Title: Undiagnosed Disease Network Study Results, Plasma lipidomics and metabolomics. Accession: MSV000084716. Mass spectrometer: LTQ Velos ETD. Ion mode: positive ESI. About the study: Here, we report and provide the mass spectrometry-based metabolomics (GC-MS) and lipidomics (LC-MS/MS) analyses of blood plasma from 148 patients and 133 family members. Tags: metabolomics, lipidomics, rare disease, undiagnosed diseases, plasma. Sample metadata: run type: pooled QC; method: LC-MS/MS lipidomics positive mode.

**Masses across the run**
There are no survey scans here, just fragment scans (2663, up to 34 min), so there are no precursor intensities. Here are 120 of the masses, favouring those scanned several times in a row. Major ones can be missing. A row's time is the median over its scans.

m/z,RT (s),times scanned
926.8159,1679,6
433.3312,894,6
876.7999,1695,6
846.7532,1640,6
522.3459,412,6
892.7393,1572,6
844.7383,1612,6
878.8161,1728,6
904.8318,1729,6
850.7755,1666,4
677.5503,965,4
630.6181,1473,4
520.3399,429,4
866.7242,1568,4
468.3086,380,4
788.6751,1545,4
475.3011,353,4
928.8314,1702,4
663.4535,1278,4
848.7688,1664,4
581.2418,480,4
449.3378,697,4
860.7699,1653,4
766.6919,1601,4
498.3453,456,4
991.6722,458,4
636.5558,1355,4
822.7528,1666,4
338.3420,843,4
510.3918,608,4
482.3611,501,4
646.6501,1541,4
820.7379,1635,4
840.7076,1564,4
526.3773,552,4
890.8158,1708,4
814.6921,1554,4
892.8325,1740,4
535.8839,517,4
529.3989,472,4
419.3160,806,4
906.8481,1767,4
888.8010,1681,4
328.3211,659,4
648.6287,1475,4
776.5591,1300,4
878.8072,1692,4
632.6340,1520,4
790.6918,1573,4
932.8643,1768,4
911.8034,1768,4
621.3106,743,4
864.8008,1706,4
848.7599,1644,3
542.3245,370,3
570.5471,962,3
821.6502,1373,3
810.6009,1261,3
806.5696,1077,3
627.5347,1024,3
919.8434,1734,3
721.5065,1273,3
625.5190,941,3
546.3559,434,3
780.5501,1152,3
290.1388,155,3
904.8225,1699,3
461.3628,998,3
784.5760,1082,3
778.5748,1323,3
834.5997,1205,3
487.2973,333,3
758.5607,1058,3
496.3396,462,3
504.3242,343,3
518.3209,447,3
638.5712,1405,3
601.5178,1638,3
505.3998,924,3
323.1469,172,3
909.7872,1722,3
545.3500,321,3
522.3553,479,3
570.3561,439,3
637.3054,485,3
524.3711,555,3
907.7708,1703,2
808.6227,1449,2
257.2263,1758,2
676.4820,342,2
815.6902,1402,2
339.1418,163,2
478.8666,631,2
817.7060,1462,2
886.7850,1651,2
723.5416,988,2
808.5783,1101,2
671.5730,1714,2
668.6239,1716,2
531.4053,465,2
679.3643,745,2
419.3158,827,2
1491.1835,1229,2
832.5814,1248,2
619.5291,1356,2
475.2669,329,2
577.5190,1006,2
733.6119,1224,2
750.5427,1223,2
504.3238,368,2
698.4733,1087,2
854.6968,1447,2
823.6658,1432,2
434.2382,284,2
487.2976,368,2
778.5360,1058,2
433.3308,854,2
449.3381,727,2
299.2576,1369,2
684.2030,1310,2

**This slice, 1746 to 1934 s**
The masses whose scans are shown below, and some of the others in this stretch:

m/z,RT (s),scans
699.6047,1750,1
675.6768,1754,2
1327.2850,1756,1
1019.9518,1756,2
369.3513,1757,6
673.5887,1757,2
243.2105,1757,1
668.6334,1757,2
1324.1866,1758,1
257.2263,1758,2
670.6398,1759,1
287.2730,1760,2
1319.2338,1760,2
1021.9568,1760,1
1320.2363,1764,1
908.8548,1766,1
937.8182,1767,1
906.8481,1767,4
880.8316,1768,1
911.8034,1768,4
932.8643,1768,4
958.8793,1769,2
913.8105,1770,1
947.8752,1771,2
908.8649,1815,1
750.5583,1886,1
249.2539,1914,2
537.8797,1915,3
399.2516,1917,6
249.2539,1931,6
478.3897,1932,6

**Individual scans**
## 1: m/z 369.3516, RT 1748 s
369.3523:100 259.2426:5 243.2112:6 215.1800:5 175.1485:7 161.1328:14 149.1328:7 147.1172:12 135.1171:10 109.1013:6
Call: Ion formula C27H45+; adduct and structure open. Estimated probability 1.00. Likely class: Steroids and steroid derivatives.
Peak assignments: 109.1013 C8H13+; 135.1171 C10H15+; 147.1172 C11H15+; 149.1328 C11H17+; 161.1328 C12H17+; 175.1485 C13H19+; 215.1800 C16H23+; 243.2112 C18H27+; 259.2426 C19H31+; 369.3523 precursor

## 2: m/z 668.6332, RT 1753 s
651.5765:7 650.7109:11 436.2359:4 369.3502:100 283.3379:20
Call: [M+NH4]+ of CE 18:1, C45H78O2 (rule-based lipid annotation).
Peak assignments: 369.3502 C27H45+

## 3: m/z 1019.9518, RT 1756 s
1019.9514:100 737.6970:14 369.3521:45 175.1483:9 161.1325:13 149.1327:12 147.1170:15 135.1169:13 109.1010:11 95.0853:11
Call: Ion C72H123O2+, likely [M+H]+ of C72H122O2; structure open. This scan alone may not settle the call. Estimated probability 0.71.
Possible structures for C72H122O2 [M+H]+ (probability): CC(C)CCCC(C)C1CCC2C3CC=C4CC(CCCCCCCCC=CCCCCCCCC(=O)OC5CCC6(C)C(=CCC7C6CCC6(C)C(C(C)CCCC(C)C)CCC76)C5)CCC4(C)C3CCC12C: 0.25; none of these: 0.75
Peak assignments: 95.0853 C7H11+; 109.1010 C8H13+; 135.1169 C10H15+; 147.1170 C11H15+; 149.1327 C11H17+; 161.1325 C12H17+; 175.1483 C13H19+; 369.3521 C27H45+; 737.6970 C54H89+; 1019.9514 precursor

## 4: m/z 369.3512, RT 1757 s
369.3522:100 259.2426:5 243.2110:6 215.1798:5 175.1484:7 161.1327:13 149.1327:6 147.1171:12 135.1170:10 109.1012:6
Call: Ion formula C27H45+; adduct and structure open. Estimated probability 1.00. Likely class: Steroids and steroid derivatives.
Peak assignments: 109.1012 C8H13+; 135.1170 C10H15+; 147.1171 C11H15+; 149.1327 C11H17+; 161.1327 C12H17+; 175.1484 C13H19+; 215.1798 C16H23+; 243.2110 C18H27+; 259.2426 C19H31+; 369.3522 precursor

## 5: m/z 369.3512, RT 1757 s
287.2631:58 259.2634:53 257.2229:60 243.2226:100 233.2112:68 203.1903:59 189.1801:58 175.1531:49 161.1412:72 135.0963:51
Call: Unknown.

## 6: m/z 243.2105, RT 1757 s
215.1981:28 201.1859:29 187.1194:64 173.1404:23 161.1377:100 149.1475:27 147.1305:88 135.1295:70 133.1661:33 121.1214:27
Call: Ion formula C18H27+; adduct and structure open. This scan alone may not settle the call. Much of the strong signal is not assigned to this ion.

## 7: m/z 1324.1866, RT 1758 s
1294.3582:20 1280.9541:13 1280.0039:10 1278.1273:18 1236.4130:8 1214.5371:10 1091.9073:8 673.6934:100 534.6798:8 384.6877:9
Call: Best ion formula, uncertain: C90H156NaO4+. Another ion of the same compound would help confirm this. Much of the strong signal is not assigned to this ion.

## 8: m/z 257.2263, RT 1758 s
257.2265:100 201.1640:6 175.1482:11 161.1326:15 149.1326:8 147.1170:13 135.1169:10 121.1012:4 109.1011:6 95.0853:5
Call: Ion formula C19H29+; adduct and structure open. Estimated probability 1.00. Likely class: Steroids and steroid derivatives.
Peak assignments: 95.0853 C7H11+; 109.1011 C8H13+; 121.1012 C9H13+; 135.1169 C10H15+; 147.1170 C11H15+; 149.1326 C11H17+; 161.1326 C12H17+ (C7H12 lost); 175.1482 C13H19+ (C6H10 lost); 201.1640 C15H21+ (C4H8 lost); 257.2265 precursor

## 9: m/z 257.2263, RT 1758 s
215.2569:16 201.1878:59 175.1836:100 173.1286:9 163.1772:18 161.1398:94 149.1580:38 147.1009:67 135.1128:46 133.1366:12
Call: Ion formula C19H29+; adduct and structure open. This scan alone may not settle the call. Much of the strong signal is not assigned to this ion.

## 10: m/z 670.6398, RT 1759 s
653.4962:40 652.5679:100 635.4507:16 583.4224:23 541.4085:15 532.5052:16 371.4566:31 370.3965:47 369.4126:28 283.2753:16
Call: Best ion formula, uncertain: C45H82NO2+. The selected precursor is its M+2 isotope peak.

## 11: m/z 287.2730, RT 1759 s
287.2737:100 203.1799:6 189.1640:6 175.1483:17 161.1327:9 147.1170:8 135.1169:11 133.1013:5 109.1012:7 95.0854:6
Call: Ion formula C21H35+; adduct and structure open. Estimated probability 0.99.
Peak assignments: 95.0854 C7H11+; 109.1012 C8H13+; 133.1013 C10H13+; 135.1169 C10H15+; 147.1170 C11H15+; 161.1327 C12H17+; 175.1483 C13H19+; 189.1640 C14H21+ (C7H14 lost); 203.1799 C15H23+ (C6H12 lost); 287.2737 precursor

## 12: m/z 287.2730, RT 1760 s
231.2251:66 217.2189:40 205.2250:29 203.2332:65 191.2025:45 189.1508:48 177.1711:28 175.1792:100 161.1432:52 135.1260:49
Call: Ion formula C21H35+; adduct and structure open. This scan alone may not settle the call. Much of the strong signal is not assigned to this ion.

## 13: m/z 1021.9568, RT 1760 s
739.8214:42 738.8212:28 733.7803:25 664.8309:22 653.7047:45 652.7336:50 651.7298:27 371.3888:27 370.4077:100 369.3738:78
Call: Best ion formula, uncertain: C72H123O2+. The selected precursor is its M+2 isotope peak.

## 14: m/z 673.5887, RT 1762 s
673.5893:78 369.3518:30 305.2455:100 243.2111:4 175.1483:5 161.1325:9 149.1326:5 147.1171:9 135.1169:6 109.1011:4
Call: Elutes with scan 2, and the two masses fit one molecule, C45H78O2, as [M+NH4]+ there and [M+Na]+ here. That would make the ion C45H78NaO2+.
Peak assignments: 135.1169 C10H15+; 147.1171 C11H15+; 149.1326 C11H17+; 161.1325 C12H17+; 175.1483 C13H19+; 305.2455 C18H34NaO2+; 369.3518 C27H45+; 673.5893 precursor

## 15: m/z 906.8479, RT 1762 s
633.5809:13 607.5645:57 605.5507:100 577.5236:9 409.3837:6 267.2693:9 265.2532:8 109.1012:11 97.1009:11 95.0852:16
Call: [M+NH4]+ of TG 54:1, C57H108O6 (rule-based lipid annotation).
Peak assignments: 95.0852 C7H11+; 97.1009 C7H13+; 109.1012 C8H13+; 265.2532 C18H33O+; 267.2693 C18H35O+; 409.3837 C30H49+; 605.5507 C39H73O4+; 607.5645 C39H75O4+; 633.5809 C41H77O4+

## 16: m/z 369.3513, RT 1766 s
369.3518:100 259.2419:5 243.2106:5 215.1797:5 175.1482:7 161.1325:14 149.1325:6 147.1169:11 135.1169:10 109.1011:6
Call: Ion formula C27H45+; adduct and structure open. Estimated probability 1.00. Likely class: Steroids and steroid derivatives.
Peak assignments: 109.1011 C8H13+; 135.1169 C10H15+; 147.1169 C11H15+; 149.1325 C11H17+; 161.1325 C12H17+; 175.1482 C13H19+; 215.1797 C16H23+; 243.2106 C18H27+; 259.2419 C19H31+; 369.3518 precursor

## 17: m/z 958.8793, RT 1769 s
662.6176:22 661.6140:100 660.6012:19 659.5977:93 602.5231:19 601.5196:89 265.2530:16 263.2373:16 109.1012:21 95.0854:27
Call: [M+NH4]+ of TG 58:3, C61H112O6 (rule-based lipid annotation).
Peak assignments: 95.0854 C7H11+; 109.1012 C8H13+; 263.2373 C18H31O+; 265.2530 C18H33O+; 601.5196 C39H69O4+; 659.5977 C43H79O4+; 661.6140 C43H81O4+

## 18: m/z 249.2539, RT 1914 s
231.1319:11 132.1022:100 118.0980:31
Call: No confident match or formula.

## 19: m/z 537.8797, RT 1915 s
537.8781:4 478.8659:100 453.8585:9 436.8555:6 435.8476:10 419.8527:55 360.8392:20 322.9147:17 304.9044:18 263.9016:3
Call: Likely inorganic or metal-containing ion. Estimated probability 0.80.

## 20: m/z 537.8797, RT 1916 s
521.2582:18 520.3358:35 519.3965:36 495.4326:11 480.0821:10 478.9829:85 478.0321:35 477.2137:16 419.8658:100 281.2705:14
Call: Likely inorganic or metal-containing ion. This scan alone may not settle the call. Estimated probability 0.78.

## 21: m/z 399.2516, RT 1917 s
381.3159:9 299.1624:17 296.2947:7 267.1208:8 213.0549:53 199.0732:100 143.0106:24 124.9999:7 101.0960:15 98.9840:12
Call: Tentatively Tri(butoxyethyl)phosphate, CCCCOCCOP(=O)(OCCOCCCC)OCCOCCCC (C18H39O7P, [M+H]+). Estimated probability 0.54. Likely class: Organic phosphoric acids and derivatives.
Possible structures for C18H39O7P [M+H]+ (probability): Tri(butoxyethyl)phosphate, CCCCOCCOP(=O)(OCCOCCCC)OCCOCCCC: 0.54; none of these: 0.46
Peak assignments: 98.9840 H4O4P+; 101.0960 C6H13O+; 124.9999 C2H6O4P+; 143.0106 C2H8O5P+; 199.0732 C6H16O5P+; 299.1624 C12H28O6P+

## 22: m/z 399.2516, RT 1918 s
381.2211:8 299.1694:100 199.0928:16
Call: Best ion formula, uncertain: C18H40O7P+. This scan alone may not settle the call. Much of the strong signal is not assigned to this ion.

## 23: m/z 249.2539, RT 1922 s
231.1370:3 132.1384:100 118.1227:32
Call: By mass alone: 132.1384 C7H18NO+, 118.1227 C6H16NO+.

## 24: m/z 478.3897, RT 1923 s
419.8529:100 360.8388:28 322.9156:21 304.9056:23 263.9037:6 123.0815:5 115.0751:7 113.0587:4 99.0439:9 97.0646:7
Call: Best ion formula, uncertain: C29H52NO4+. This scan alone may not settle the call. Much of the strong signal is not assigned to this ion.

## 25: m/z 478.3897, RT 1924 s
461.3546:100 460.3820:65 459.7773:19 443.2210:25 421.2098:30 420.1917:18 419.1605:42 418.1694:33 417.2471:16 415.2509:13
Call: Best ion formula, uncertain: C29H52NO4+. This scan alone may not settle the call.

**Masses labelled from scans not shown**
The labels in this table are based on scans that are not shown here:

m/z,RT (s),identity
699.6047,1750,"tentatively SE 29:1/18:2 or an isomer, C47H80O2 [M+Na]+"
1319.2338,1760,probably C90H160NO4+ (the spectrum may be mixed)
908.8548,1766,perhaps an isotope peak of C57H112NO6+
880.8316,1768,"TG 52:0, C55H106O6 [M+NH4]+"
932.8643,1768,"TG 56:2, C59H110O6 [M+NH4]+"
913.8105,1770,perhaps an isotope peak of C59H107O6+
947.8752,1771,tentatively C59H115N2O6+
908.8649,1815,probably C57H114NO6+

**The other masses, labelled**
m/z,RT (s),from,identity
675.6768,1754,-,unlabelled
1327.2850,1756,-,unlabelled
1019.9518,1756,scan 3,probably C72H122O2 [M+H]+
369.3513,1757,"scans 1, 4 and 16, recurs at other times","C27H45+ (perhaps background, or a peak's tail)"
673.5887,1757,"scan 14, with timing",probably [M+Na]+ of the molecule that gives 668.6334 (CE 18:1)
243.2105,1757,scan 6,probably C18H27+ (the spectrum may be mixed)
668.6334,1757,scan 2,"CE 18:1, C45H78O2 [M+NH4]+"
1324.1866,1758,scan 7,tentatively C90H156NaO4+ (the spectrum may be mixed)
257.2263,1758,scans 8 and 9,C19H29+
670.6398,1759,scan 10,perhaps an isotope peak of C45H82NO2+
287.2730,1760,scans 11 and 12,C21H35+
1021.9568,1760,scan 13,perhaps an isotope peak of C72H123O2+
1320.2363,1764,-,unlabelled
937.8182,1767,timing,probably [M+Na]+ of the molecule that gives 932.8643 (TG 56:2)
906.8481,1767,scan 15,"TG 54:1, C57H108O6 [M+NH4]+"
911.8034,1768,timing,probably [M+Na]+ of the molecule that gives 906.8481 (TG 54:1)
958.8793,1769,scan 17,"TG 58:3, C61H112O6 [M+NH4]+"
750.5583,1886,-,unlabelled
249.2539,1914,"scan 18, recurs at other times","unlabelled (perhaps background, or a peak's tail)"
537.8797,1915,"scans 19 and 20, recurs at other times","probably an inorganic or metal-containing ion (perhaps background, or a peak's tail)"
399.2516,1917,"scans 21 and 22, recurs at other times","tentatively Tri(butoxyethyl)phosphate, C18H39O7P [M+H]+, usually a lab contaminant (perhaps background, or a peak's tail)"
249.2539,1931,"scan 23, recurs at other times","unlabelled (perhaps background, or a peak's tail)"
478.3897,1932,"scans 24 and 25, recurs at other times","tentatively C29H52NO4+ (the spectrum may be mixed) (perhaps background, or a peak's tail)"

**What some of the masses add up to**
- At 1757 s, 2 masses probably come from one molecule, CE 18:1 (C45H78O2): 668.6334 [M+NH4]+ and 673.5887 [M+Na]+.
- At 1767 s, 2 masses probably come from one molecule, TG 54:1 (C57H108O6): 906.8481 [M+NH4]+ and 911.8034 [M+Na]+.
- At 1768 s, 2 masses probably come from one molecule, TG 56:2 (C59H110O6): 932.8643 [M+NH4]+ and 937.8182 [M+Na]+.